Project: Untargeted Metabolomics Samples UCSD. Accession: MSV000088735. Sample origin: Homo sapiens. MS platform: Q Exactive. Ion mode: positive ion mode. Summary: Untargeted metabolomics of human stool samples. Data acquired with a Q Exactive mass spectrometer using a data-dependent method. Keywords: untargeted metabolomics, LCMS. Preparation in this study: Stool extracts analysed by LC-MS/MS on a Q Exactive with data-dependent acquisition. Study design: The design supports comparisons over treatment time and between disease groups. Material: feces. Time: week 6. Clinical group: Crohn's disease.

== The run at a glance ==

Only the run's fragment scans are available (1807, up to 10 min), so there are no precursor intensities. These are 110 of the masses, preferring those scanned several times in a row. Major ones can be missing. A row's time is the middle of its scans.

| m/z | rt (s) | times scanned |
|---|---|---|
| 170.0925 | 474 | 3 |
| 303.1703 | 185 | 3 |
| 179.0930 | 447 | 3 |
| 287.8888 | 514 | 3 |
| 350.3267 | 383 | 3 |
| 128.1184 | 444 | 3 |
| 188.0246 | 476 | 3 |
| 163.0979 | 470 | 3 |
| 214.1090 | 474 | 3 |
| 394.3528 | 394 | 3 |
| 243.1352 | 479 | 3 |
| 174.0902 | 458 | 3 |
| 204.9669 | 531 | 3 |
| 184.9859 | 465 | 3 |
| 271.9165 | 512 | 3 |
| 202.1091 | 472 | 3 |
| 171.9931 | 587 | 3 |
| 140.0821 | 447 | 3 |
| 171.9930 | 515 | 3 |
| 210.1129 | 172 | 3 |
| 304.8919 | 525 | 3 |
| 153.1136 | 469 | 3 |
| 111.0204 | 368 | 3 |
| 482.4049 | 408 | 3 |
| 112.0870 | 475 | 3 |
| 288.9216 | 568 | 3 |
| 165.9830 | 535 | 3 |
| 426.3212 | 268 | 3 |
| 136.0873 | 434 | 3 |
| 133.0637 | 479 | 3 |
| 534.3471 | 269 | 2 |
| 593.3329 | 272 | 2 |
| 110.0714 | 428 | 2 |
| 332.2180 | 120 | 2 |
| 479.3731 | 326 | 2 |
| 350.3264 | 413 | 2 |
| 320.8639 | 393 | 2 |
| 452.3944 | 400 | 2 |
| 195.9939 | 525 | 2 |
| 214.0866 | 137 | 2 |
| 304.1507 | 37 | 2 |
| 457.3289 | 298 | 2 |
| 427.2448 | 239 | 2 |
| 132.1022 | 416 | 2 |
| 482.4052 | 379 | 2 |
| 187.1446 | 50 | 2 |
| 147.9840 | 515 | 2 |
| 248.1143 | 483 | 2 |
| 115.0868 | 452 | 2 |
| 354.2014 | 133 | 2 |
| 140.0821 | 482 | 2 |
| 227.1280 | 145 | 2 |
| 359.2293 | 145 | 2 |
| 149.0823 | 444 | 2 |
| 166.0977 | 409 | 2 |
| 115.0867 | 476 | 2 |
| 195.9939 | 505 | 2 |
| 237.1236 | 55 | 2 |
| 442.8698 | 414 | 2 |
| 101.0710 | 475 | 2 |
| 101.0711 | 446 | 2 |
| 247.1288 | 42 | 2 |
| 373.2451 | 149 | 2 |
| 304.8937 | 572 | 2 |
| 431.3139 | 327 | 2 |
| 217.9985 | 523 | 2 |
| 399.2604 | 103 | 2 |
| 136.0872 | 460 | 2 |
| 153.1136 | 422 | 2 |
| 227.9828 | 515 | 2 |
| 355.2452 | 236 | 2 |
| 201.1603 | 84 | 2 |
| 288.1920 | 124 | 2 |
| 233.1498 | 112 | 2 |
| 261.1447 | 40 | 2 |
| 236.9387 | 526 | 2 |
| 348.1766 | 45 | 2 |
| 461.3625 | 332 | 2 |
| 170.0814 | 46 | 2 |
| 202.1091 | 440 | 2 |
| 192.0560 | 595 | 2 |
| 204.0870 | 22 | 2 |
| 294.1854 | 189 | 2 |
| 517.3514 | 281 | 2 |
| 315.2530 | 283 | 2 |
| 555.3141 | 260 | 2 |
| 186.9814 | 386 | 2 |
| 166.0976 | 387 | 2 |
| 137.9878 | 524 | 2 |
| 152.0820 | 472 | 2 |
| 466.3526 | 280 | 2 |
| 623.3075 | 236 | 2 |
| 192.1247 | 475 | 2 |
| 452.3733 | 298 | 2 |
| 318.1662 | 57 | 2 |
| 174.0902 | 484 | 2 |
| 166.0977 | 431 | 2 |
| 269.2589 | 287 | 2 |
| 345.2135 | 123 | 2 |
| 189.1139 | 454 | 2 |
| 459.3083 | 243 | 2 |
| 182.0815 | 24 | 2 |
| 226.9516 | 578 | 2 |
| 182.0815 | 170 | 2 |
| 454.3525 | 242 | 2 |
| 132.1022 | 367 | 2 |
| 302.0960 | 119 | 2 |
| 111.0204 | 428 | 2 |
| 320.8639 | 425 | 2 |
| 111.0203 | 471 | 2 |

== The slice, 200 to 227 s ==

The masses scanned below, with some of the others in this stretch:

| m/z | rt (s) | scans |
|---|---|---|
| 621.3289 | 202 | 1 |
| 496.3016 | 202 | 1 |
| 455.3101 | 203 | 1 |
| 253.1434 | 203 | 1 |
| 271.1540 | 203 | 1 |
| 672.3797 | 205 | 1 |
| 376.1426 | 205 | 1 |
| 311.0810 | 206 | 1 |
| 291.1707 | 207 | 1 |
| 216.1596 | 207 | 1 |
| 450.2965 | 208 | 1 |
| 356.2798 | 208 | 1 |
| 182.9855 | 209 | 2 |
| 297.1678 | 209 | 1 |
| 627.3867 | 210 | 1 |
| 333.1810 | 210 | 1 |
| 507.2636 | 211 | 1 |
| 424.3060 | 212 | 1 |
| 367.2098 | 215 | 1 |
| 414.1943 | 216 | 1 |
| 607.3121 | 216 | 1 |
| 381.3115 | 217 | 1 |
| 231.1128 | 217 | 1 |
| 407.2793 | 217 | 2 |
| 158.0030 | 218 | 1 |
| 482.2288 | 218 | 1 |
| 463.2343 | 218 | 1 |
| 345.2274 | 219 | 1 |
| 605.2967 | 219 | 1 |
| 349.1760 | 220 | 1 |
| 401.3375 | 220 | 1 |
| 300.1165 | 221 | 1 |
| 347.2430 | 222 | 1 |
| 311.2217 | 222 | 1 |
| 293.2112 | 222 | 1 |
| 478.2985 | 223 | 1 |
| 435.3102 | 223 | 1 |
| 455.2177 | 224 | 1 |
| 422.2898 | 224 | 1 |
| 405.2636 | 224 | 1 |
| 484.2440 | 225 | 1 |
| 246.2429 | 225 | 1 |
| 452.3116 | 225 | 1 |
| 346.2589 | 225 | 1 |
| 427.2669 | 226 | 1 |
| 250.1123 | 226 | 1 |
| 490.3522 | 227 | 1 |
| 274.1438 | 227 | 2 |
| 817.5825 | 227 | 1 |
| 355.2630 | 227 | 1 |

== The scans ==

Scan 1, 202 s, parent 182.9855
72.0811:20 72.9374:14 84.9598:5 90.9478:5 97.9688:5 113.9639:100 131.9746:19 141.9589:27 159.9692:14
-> Reads as inorganic or metal-containing ion. Confidence 0.80.

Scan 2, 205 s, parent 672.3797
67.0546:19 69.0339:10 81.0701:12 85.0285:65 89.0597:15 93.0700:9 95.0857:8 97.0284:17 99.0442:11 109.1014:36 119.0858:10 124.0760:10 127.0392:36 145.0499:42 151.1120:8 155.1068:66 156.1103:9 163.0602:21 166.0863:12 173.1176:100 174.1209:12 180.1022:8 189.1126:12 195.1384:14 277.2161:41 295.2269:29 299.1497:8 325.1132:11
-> Candidate ion formulas, none certain: C30H58NO15+, score 0.86. Under C30H58NO15+: peaks explained: 325.1132 C12H21O10+, 299.1497 C15H23O6+, 295.2269 C18H31O3+, 277.2161 C18H29O2+, 195.1384 C12H19O2+, 189.1126 C9H17O4+, 180.1022 C10H14NO2+, 173.1176 C9H17O3+, 166.0863 C9H12NO2+, 163.0602 C6H11O5+, 155.1068 C9H15O2+, 151.1120 C10H15O+, 145.0499 C6H9O4+, 127.0392 C6H7O3+, 119.0858 C9H11+, 109.1014 C8H13+, 99.0442 C5H7O2+, 97.0284 C5H5O2+, 95.0857 C7H11+, 93.0700 C7H9+, 89.0597 C4H9O2+, 85.0285 C4H5O2+, 81.0701 C6H9+, 69.0339 C4H5O+, 67.0546 C5H7+. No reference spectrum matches.

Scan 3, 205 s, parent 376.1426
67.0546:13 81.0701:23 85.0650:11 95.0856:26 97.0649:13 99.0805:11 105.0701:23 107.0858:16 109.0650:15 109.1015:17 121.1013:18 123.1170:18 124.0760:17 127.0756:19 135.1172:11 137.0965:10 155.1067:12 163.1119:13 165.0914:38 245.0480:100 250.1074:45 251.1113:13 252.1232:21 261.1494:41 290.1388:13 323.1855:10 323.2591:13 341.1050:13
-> Best ion formula, uncertain: C16H26NO7S+. Confidence 0.53.
Assigned peaks:
341.1050 C16H21O6S+ loss of H2O + NH3
290.1388 C16H20NO4+
252.1232 C13H18NO4+
250.1074 C13H16NO4+
245.0480 C10H13O5S+
165.0914 C10H13O2+
163.1119 C11H15O+
155.1067 C9H15O2+
137.0965 C9H13O+
135.1172 C10H15+
127.0756 C7H11O2+
123.1170 C9H15+
121.1013 C9H13+
109.1015 C8H13+
109.0650 C7H9O+
107.0858 C8H11+
105.0701 C8H9+
99.0805 C6H11O+
97.0649 C6H9O+
95.0856 C7H11+
85.0650 C5H9O+
81.0701 C6H9+
67.0546 C5H7+

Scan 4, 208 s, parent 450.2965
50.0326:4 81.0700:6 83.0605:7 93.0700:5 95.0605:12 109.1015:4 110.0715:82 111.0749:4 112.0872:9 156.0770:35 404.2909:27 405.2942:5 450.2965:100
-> Best ion formula, uncertain: C24H40N3O5+. Confidence 0.58.
Assigned peaks:
450.2965 precursor
404.2909 C23H38N3O3+ loss of CH2O2
156.0770 C6H10N3O2+
112.0872 C5H10N3+
110.0715 C5H8N3+
109.1015 C8H13+
95.0605 C5H7N2+
93.0700 C7H9+
83.0605 C4H7N2+
81.0700 C6H9+

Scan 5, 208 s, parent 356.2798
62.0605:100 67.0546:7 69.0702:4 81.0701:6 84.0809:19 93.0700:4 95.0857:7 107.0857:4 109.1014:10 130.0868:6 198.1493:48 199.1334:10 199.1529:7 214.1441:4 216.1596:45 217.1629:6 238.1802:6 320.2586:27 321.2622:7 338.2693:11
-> Likely formula C20H37NO4 ([M+H]+, ion C20H38NO4+). Confidence 0.89.
Assigned peaks:
338.2693 C20H36NO3+ loss of H2O
320.2586 C20H34NO2+ loss of 2 H2O
238.1802 C14H24NO2+
216.1596 C11H22NO3+
214.1441 C11H20NO3+
199.1334 C11H19O3+
198.1493 C11H20NO2+
130.0868 C6H12NO2+
109.1014 C8H13+
107.0857 C8H11+
95.0857 C7H11+
93.0700 C7H9+
84.0809 C5H10N+
81.0701 C6H9+
69.0702 C5H9+
67.0546 C5H7+
62.0605 C2H8NO+

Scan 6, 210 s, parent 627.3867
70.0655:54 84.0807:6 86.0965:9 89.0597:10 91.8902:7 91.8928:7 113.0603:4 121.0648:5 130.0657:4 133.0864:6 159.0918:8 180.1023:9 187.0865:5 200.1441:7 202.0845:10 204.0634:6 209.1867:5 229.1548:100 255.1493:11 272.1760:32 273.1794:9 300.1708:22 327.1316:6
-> The ion is C33H51N6O6+. Confidence 0.99. Class: Polypeptides.
Assigned peaks:
327.1316 C13H19N4O6+
300.1708 C17H22N3O2+
272.1760 C16H22N3O+
255.1493 C16H19N2O+
229.1548 C11H21N2O3+
200.1441 C14H18N+
187.0865 C11H11N2O+
180.1023 C10H14NO2+
159.0918 C10H11N2+
130.0657 C9H8N+
121.0648 C8H9O+
113.0603 C6H9O2+
86.0965 C5H12N+
84.0807 C5H10N+
70.0655 C4H8N+

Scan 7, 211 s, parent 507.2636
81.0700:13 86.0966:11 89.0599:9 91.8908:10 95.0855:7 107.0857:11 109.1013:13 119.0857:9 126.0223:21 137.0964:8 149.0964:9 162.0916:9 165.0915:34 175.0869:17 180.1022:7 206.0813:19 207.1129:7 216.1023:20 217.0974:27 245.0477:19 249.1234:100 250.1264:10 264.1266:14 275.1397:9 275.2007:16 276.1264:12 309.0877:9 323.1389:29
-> Fragments with one fitting formula: 165.0915 C10H13O2+, 149.0964 C10H13O+, 137.0964 C9H13O+, 119.0857 C9H11+, 109.1013 C8H13+, 107.0857 C8H11+, 95.0855 C7H11+, 89.0599 C4H9O2+, 86.0966 C5H12N+, 81.0700 C6H9+. Candidate ion formulas, none certain: C25H39N4O5S+, score 0.37; C33H35N2O3+, score 0.08. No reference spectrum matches.

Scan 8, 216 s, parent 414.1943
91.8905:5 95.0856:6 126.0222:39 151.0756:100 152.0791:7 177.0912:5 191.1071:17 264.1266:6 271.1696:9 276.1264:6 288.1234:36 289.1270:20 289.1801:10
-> Likely formula C20H31NO6S ([M+H]+, ion C20H32NO6S+). Confidence 0.92. Class: Benzopyrans.
Assigned peaks:
289.1801 C18H25O3+
289.1270 C17H21O2S+
276.1264 C12H22NO4S+
271.1696 C18H23O2+
264.1266 C11H22NO4S+
191.1071 C12H15O2+
177.0912 C11H13O2+
151.0756 C9H11O2+
126.0222 C2H8NO3S+
95.0856 C7H11+
Candidates for C20H31NO6S [M+H]+, with the chance of each:
Cc1c(O)cc2c(c1C)OC(C)(CCCC(C)C(=O)NCCS(=O)(=O)O)CC2 (in silico), p=0.23
other, p=0.77

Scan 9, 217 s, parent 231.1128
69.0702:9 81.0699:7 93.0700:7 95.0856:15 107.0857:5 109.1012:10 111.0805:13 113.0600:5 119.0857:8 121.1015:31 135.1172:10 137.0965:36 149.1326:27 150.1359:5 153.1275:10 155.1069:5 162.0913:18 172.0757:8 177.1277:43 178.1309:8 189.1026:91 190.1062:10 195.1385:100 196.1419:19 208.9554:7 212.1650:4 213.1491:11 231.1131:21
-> Best ion formula, uncertain: C13H15N2O2+.

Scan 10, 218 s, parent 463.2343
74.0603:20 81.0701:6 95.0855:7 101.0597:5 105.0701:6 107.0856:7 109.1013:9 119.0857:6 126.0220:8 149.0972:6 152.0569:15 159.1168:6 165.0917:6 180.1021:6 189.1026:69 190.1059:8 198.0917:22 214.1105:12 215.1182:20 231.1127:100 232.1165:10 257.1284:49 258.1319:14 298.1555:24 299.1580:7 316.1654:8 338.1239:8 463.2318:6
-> Best ion formula, uncertain: C26H31N4O4+. Confidence 0.84.
Assigned peaks:
463.2318 precursor
316.1654 C17H22N3O3+
298.1555 C17H20N3O2+
257.1284 C15H17N2O2+
231.1127 C13H15N2O2+
215.1182 C13H15N2O+
214.1105 C13H14N2O+•
198.0917 C13H12NO+
189.1026 C11H13N2O+
180.1021 C10H14NO2+
165.0917 C10H13O2+
159.1168 C12H15+
149.0972 C10H13O+
119.0857 C9H11+
109.1013 C8H13+
107.0856 C8H11+
105.0701 C8H9+
101.0597 C5H9O2+
95.0855 C7H11+
81.0701 C6H9+
74.0603 C3H8NO+

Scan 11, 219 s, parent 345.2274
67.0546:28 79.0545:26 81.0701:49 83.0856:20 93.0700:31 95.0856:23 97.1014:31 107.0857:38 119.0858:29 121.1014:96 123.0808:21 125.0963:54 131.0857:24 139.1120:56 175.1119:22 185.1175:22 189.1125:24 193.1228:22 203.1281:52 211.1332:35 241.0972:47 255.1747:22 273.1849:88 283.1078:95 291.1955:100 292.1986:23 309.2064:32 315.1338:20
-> Likely formula C18H32O6 ([M+H]+, ion C18H33O6+). Confidence 0.96.
Assigned peaks:
309.2064 C18H29O4+ loss of 2 H2O
291.1955 C18H27O3+ loss of 3 H2O
273.1849 C18H25O2+
255.1747 C18H23O+
211.1332 C12H19O3+
203.1281 C10H19O4+
189.1125 C9H17O4+
185.1175 C10H17O3+
175.1119 C12H15O+
139.1120 C9H15O+
131.0857 C10H11+
125.0963 C8H13O+
123.0808 C8H11O+
121.1014 C9H13+
119.0858 C9H11+
107.0857 C8H11+
97.1014 C7H13+
95.0856 C7H11+
93.0700 C7H9+
83.0856 C6H11+
81.0701 C6H9+
79.0545 C6H7+
67.0546 C5H7+
Candidates for C18H32O6 [M+H]+, with the chance of each:
delta14-9-PhytoF, CCC(O)C=CC(O)C1CC(O)C(CCCCCCCC(=O)O)O1, p=0.13
FA 18:2+4O, CCC(O)C1CC(O)C(C=CC(O)CCCCCCCC(=O)O)O1, p=0.08
delta10-13-PhytoF, CCC1OC(C(O)C=CC(O)CCCCCCCC(=O)O)CC1O, p=0.06
delta14-10-PhytoF, CCC(O)C=CC1OC(C(O)CCCCCCCC(=O)O)CC1O, p=0.04
other, p=0.69

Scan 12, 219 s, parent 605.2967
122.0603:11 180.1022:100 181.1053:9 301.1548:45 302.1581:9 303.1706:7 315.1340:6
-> The ion is C33H41N4O7+. Confidence 0.97.
Assigned peaks:
315.1340 C17H19N2O4+
303.1706 C17H23N2O3+
301.1548 C17H21N2O3+
180.1022 C10H14NO2+
122.0603 C7H8NO+

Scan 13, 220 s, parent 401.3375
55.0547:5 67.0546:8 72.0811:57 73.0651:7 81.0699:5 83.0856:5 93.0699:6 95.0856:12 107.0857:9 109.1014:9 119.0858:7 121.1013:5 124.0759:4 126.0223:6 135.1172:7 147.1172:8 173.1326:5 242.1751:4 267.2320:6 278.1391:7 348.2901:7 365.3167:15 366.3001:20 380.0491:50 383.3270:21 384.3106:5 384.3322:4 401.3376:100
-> Likely formula C22H44N2O4 ([M+H]+, ion C22H45N2O4+). Confidence 0.91.
Assigned peaks:
401.3376 precursor
384.3106 C22H42NO4+ loss of NH3
383.3270 C22H43N2O3+ loss of H2O
366.3001 C22H40NO3+ loss of H2O + NH3
365.3167 C22H41N2O2+ loss of 2 H2O
348.2901 C22H38NO2+ loss of 2 H2O + NH3
267.2320 C17H31O2+
242.1751 C13H24NO3+
173.1326 C13H17+
147.1172 C11H15+
135.1172 C10H15+
124.0759 C7H10NO+
121.1013 C9H13+
119.0858 C9H11+
109.1014 C8H13+
107.0857 C8H11+
95.0856 C7H11+
93.0699 C7H9+
83.0856 C6H11+
81.0699 C6H9+
73.0651 C4H9O+
72.0811 C4H10N+
67.0546 C5H7+
55.0547 C4H7+

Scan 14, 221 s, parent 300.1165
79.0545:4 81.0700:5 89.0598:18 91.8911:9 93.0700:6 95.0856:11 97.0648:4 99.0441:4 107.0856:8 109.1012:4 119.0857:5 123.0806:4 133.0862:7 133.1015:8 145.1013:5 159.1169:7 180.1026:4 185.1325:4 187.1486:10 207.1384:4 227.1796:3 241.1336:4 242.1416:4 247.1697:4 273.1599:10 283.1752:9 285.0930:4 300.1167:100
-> Fragments with one fitting formula: 159.1169 C12H15+, 145.1013 C11H13+, 133.1015 C10H13+, 133.0862 C6H13O3+, 119.0857 C9H11+, 109.1012 C8H13+, 107.0856 C8H11+, 99.0441 C5H7O2+, 97.0648 C6H9O+, 95.0856 C7H11+, 93.0700 C7H9+, 89.0598 C4H9O2+, 81.0700 C6H9+, 79.0545 C6H7+. Often a marker: 133.0862 (polyethylene glycol unit), 89.0598 (polyethylene glycol unit); isomers are possible. No confident formula. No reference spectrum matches.

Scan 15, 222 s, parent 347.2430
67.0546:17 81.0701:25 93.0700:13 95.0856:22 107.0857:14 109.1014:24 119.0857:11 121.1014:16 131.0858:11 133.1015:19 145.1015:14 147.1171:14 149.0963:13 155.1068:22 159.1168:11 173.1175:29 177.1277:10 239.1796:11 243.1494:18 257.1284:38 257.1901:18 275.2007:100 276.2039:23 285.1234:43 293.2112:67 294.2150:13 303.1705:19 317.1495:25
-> Likely formula C18H34O6 ([M+H]+, ion C18H35O6+). Confidence 0.99.
Assigned peaks:
293.2112 C18H29O3+ loss of 3 H2O
275.2007 C18H27O2+
257.1901 C18H25O+
177.1277 C12H17O+
173.1175 C9H17O3+
159.1168 C12H15+
155.1068 C9H15O2+
149.0963 C10H13O+
147.1171 C11H15+
145.1015 C11H13+
133.1015 C10H13+
131.0858 C10H11+
121.1014 C9H13+
119.0857 C9H11+
109.1014 C8H13+
107.0857 C8H11+
95.0856 C7H11+
93.0700 C7H9+
81.0701 C6H9+
67.0546 C5H7+

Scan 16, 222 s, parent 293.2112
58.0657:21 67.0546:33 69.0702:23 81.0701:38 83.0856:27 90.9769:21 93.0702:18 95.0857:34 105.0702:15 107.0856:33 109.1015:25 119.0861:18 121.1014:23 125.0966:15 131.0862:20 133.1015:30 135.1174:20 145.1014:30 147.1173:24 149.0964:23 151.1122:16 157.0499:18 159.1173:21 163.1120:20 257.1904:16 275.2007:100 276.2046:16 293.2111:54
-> The ion is C18H29O3+. Confidence 1.00. Class: Fatty Acyls.
Assigned peaks:
293.2111 precursor
275.2007 C18H27O2+ loss of H2O
257.1904 C18H25O+ loss of 2 H2O
163.1120 C11H15O+
159.1173 C12H15+
151.1122 C10H15O+
149.0964 C10H13O+
147.1173 C11H15+
145.1014 C11H13+
135.1174 C10H15+
133.1015 C10H13+
131.0862 C10H11+
125.0966 C8H13O+
121.1014 C9H13+
119.0861 C9H11+
109.1015 C8H13+
107.0856 C8H11+
105.0702 C8H9+
95.0857 C7H11+
93.0702 C7H9+
83.0856 C6H11+
81.0701 C6H9+
69.0702 C5H9+
67.0546 C5H7+

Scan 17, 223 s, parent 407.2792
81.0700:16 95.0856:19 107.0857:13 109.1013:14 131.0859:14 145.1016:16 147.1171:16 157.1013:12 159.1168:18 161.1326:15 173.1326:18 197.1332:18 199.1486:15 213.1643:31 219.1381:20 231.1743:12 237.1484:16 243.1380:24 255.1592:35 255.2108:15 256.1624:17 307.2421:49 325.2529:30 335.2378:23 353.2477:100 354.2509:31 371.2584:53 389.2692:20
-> C24H38O5, [M+H]+: 3-alpha-7-beta-12-keto or an isomer (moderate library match). CC(CCC(=O)O)C1CCC2C3C(O)CC4CC(O)CCC4(C)C3CC(=O)C12C.
Assigned peaks:
389.2692 C24H37O4+ loss of H2O
371.2584 C24H35O3+ loss of 2 H2O
353.2477 C24H33O2+ loss of 3 H2O
335.2378 C24H31O+
325.2529 C23H33O+
307.2421 C23H31+
231.1743 C16H23O+
213.1643 C16H21+
199.1486 C15H19+
197.1332 C15H17+
173.1326 C13H17+
161.1326 C12H17+
159.1168 C12H15+
157.1013 C12H13+
147.1171 C11H15+
145.1016 C11H13+
131.0859 C10H11+
109.1013 C8H13+
107.0857 C8H11+
95.0856 C7H11+
81.0700 C6H9+

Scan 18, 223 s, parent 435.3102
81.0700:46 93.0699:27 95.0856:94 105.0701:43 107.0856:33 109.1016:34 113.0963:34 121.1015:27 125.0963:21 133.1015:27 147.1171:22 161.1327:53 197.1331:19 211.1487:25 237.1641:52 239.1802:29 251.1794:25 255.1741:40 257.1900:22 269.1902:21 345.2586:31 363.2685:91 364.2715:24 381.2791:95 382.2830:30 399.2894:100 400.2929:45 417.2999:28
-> The ion is C26H43O5+. Confidence 0.95.
Assigned peaks:
417.2999 C26H41O4+ loss of H2O
399.2894 C26H39O3+ loss of 2 H2O
381.2791 C26H37O2+ loss of 3 H2O
363.2685 C26H35O+
345.2586 C26H33+
257.1900 C18H25O+
239.1802 C18H23+
237.1641 C18H21+
211.1487 C16H19+
197.1331 C15H17+
161.1327 C12H17+
147.1171 C11H15+
133.1015 C10H13+
125.0963 C8H13O+
121.1015 C9H13+
113.0963 C7H13O+
109.1016 C8H13+
107.0856 C8H11+
105.0701 C8H9+
95.0856 C7H11+
93.0699 C7H9+
81.0700 C6H9+

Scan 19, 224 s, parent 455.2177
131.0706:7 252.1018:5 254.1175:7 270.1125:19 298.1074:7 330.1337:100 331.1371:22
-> The ion is C25H31N2O6+. Confidence 0.98.
Assigned peaks:
330.1337 C18H20NO5+
298.1074 C17H16NO4+
270.1125 C16H16NO3+
254.1175 C16H16NO2+
252.1018 C16H14NO2+
131.0706 C6H11O3+

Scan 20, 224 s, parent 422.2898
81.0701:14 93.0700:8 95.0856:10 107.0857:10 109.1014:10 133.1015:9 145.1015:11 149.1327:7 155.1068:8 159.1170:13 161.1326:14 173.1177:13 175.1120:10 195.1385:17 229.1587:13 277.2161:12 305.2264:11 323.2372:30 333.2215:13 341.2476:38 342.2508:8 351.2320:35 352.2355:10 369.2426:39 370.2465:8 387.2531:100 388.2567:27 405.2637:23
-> Tentatively 3a-7,12-diketo-cholanic-acid, CC(CCC(=O)O)C1CCC2C3C(=O)CC4CC(O)CCC4(C)C3CC(=O)C12C or a related isomer (C24H36O5, [M+NH4]+). Confidence 0.63. Class: Steroids and steroid derivatives.
Assigned peaks:
405.2637 C24H37O5+ loss of NH3
387.2531 C24H35O4+ loss of H2O + NH3
369.2426 C24H33O3+ loss of 2 H2O + NH3
351.2320 C24H31O2+
341.2476 C23H33O2+
333.2215 C24H29O+
323.2372 C23H31O+
305.2264 C23H29+
277.2161 C18H29O2+
229.1587 C16H21O+
195.1385 C12H19O2+
175.1120 C12H15O+
173.1177 C9H17O3+
161.1326 C12H17+
159.1170 C12H15+
155.1068 C9H15O2+
149.1327 C11H17+
145.1015 C11H13+
133.1015 C10H13+
109.1014 C8H13+
107.0857 C8H11+
95.0856 C7H11+
93.0700 C7H9+
81.0701 C6H9+
Candidates for C24H36O5 [M+NH4]+, with the chance of each:
3a-7,12-diketo-cholanic-acid, CC(CCC(=O)O)C1CCC2C3C(=O)CC4CC(O)CCC4(C)C3CC(=O)C12C, p=0.33
3alpha-Hydroxy-1,7-dioxo-5beta-cholan-24-oic Acid, CC(CCC(=O)O)C1CCC2C3C(=O)CC4CC(O)CC(=O)C4(C)C3CCC12C, p=0.05
CC(CCC(=O)O)C1CCC2C3CC(=O)C4CC(=O)CCC4(C)C3CC(O)C12C, p=0.03
other, p=0.59

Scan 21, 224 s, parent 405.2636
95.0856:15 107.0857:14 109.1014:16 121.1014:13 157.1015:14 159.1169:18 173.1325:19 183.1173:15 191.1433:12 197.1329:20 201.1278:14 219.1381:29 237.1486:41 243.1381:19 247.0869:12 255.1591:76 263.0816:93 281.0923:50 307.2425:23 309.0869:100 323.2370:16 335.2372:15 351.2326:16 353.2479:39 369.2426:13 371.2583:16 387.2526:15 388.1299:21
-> Comes out with scan 20, and the two masses fit one molecule, C24H36O5, as [M+NH4]+ there and [M+H]+ here. So this ion is probably C24H37O5+.
Assigned peaks:
387.2526 C24H35O4+ loss of H2O
369.2426 C24H33O3+ loss of 2 H2O
351.2326 C24H31O2+ loss of 3 H2O
323.2370 C23H31O+
307.2425 C23H31+
255.1591 C14H23O4+
243.1381 C16H19O2+
237.1486 C14H21O3+
219.1381 C14H19O2+
201.1278 C14H17O+
197.1329 C15H17+
191.1433 C13H19O+
183.1173 C14H15+
173.1325 C13H17+
159.1169 C12H15+
157.1015 C12H13+
121.1014 C9H13+
109.1014 C8H13+
107.0857 C8H11+
95.0856 C7H11+
Candidates for C24H36O5 [M+H]+, with the chance of each:
3alpha,11-Dihydroxy-12-oxo-5beta-chol-9(11)-en-24-oic Acid, CC(CCC(=O)O)C1CCC2C3CCC4CC(O)CCC4(C)C3=C(O)C(=O)C12C, p=0.09
7beta-hydroxy-3,12-dioxo-5beta-cholan-24-oate, CC(CCC(=O)O)C1CCC2C3C(O)CC4CC(=O)CCC4(C)C3CC(=O)C12C, p=0.05
2beta,3beta-Dihydroxy-6-oxo-5alpha-chol-7-en-24-oic acid, CC(CCC(=O)O)C1CCC2C3=CC(=O)C4CC(O)C(O)CC4(C)C3CCC21C, p=0.04
other, p=0.82

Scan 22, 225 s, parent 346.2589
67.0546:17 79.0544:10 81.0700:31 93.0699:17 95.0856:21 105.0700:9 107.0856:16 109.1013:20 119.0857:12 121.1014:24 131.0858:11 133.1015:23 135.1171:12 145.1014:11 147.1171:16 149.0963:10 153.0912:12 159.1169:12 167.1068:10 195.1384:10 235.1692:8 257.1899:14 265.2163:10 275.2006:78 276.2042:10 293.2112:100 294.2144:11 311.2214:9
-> Tentatively the lipid FA 18:2;O3 (C18H32O5, [M+NH4]+). Confidence 0.69.
Assigned peaks:
311.2214 C18H31O4+ loss of H2O + NH3
293.2112 C18H29O3+ loss of 2 H2O + NH3
275.2006 C18H27O2+
265.2163 C17H29O2+
257.1899 C18H25O+
235.1692 C15H23O2+
167.1068 C10H15O2+
159.1169 C12H15+
153.0912 C9H13O2+
149.0963 C10H13O+
147.1171 C11H15+
145.1014 C11H13+
135.1171 C10H15+
133.1015 C10H13+
131.0858 C10H11+
121.1014 C9H13+
119.0857 C9H11+
109.1013 C8H13+
107.0856 C8H11+
105.0700 C8H9+
95.0856 C7H11+
93.0699 C7H9+
81.0700 C6H9+
79.0544 C6H7+
67.0546 C5H7+

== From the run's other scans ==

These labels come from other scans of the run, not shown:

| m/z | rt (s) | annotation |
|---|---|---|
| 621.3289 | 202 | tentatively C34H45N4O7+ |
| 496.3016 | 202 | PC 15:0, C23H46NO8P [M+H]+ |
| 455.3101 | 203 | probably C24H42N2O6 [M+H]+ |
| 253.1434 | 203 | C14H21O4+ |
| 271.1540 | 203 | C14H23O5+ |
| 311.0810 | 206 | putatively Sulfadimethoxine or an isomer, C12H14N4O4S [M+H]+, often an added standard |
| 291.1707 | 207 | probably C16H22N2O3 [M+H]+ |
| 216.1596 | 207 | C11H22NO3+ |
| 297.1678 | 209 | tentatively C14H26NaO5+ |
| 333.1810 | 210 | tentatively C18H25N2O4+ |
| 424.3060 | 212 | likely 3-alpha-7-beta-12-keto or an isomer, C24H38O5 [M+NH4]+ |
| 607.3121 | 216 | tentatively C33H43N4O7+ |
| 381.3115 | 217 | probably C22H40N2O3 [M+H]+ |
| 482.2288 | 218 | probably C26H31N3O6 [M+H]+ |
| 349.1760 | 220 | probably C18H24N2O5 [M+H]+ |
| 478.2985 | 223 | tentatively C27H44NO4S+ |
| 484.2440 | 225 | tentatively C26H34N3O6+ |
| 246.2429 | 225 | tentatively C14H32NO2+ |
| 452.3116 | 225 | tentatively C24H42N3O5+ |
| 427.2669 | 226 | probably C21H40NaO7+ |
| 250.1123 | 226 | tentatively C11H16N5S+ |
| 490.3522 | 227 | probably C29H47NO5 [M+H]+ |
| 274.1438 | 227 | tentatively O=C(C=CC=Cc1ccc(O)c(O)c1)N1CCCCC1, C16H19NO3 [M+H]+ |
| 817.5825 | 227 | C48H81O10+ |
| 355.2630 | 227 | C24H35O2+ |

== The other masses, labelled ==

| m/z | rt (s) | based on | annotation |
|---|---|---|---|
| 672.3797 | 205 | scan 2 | unknown |
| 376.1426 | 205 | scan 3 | tentatively C16H26NO7S+ |
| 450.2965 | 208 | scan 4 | tentatively C24H40N3O5+ |
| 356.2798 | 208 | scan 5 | probably C20H37NO4 [M+H]+ |
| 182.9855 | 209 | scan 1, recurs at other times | probably an inorganic or metal-containing ion (perhaps background, or a peak's tail) |
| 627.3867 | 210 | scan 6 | C33H51N6O6+ |
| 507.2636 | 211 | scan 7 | unknown |
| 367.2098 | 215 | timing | probably [M+Na]+ of the molecule that gives 345.2274 (C18H32O6) |
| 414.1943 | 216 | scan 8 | probably C20H31NO6S [M+H]+ |
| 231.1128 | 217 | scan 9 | tentatively C13H15N2O2+ |
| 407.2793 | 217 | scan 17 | tentatively 3-alpha-7-beta-12-keto or an isomer, C24H38O5 [M+H]+ |
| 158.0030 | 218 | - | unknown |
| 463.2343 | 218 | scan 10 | tentatively C26H31N4O4+ |
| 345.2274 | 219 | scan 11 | probably C18H32O6 [M+H]+ |
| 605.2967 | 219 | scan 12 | C33H41N4O7+ |
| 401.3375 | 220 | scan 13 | probably C22H44N2O4 [M+H]+ |
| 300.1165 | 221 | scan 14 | unknown |
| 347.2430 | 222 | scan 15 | probably C18H34O6 [M+H]+ |
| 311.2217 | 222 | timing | probably [M+H-H2O]+ of the molecule that gives 346.2589 (tentatively FA 18:2;O3) |
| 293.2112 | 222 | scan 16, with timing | probably [M+H-2H2O]+ of the molecule that gives 346.2589 (tentatively FA 18:2;O3) |
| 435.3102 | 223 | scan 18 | C26H43O5+ |
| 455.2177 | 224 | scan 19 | C25H31N2O6+ |
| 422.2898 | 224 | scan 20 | tentatively 3a-7,12-diketo-cholanic-acid or an isomer, C24H36O5 [M+NH4]+ |
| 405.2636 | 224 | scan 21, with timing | probably [M+H]+ of the molecule that gives 422.2898 (tentatively 3a-7,12-diketo-cholanic-acid or an isomer) |
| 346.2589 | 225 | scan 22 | tentatively FA 18:2;O3, C18H32O5 [M+NH4]+ |

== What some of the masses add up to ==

- At 219 s, 2 masses probably come from one molecule, C18H32O6: 345.2274 [M+H]+ and 367.2098 [M+Na]+.
- At 224 s, 2 masses probably come from one molecule, tentatively 3a-7,12-diketo-cholanic-acid or an isomer (C24H36O5): 422.2898 [M+NH4]+ and 405.2636 [M+H]+.
- At 225 s, 3 masses probably come from one molecule, tentatively FA 18:2;O3 (C18H32O5): 346.2589 [M+NH4]+, 311.2217 [M+H-H2O]+ and 293.2112 [M+H-2H2O]+.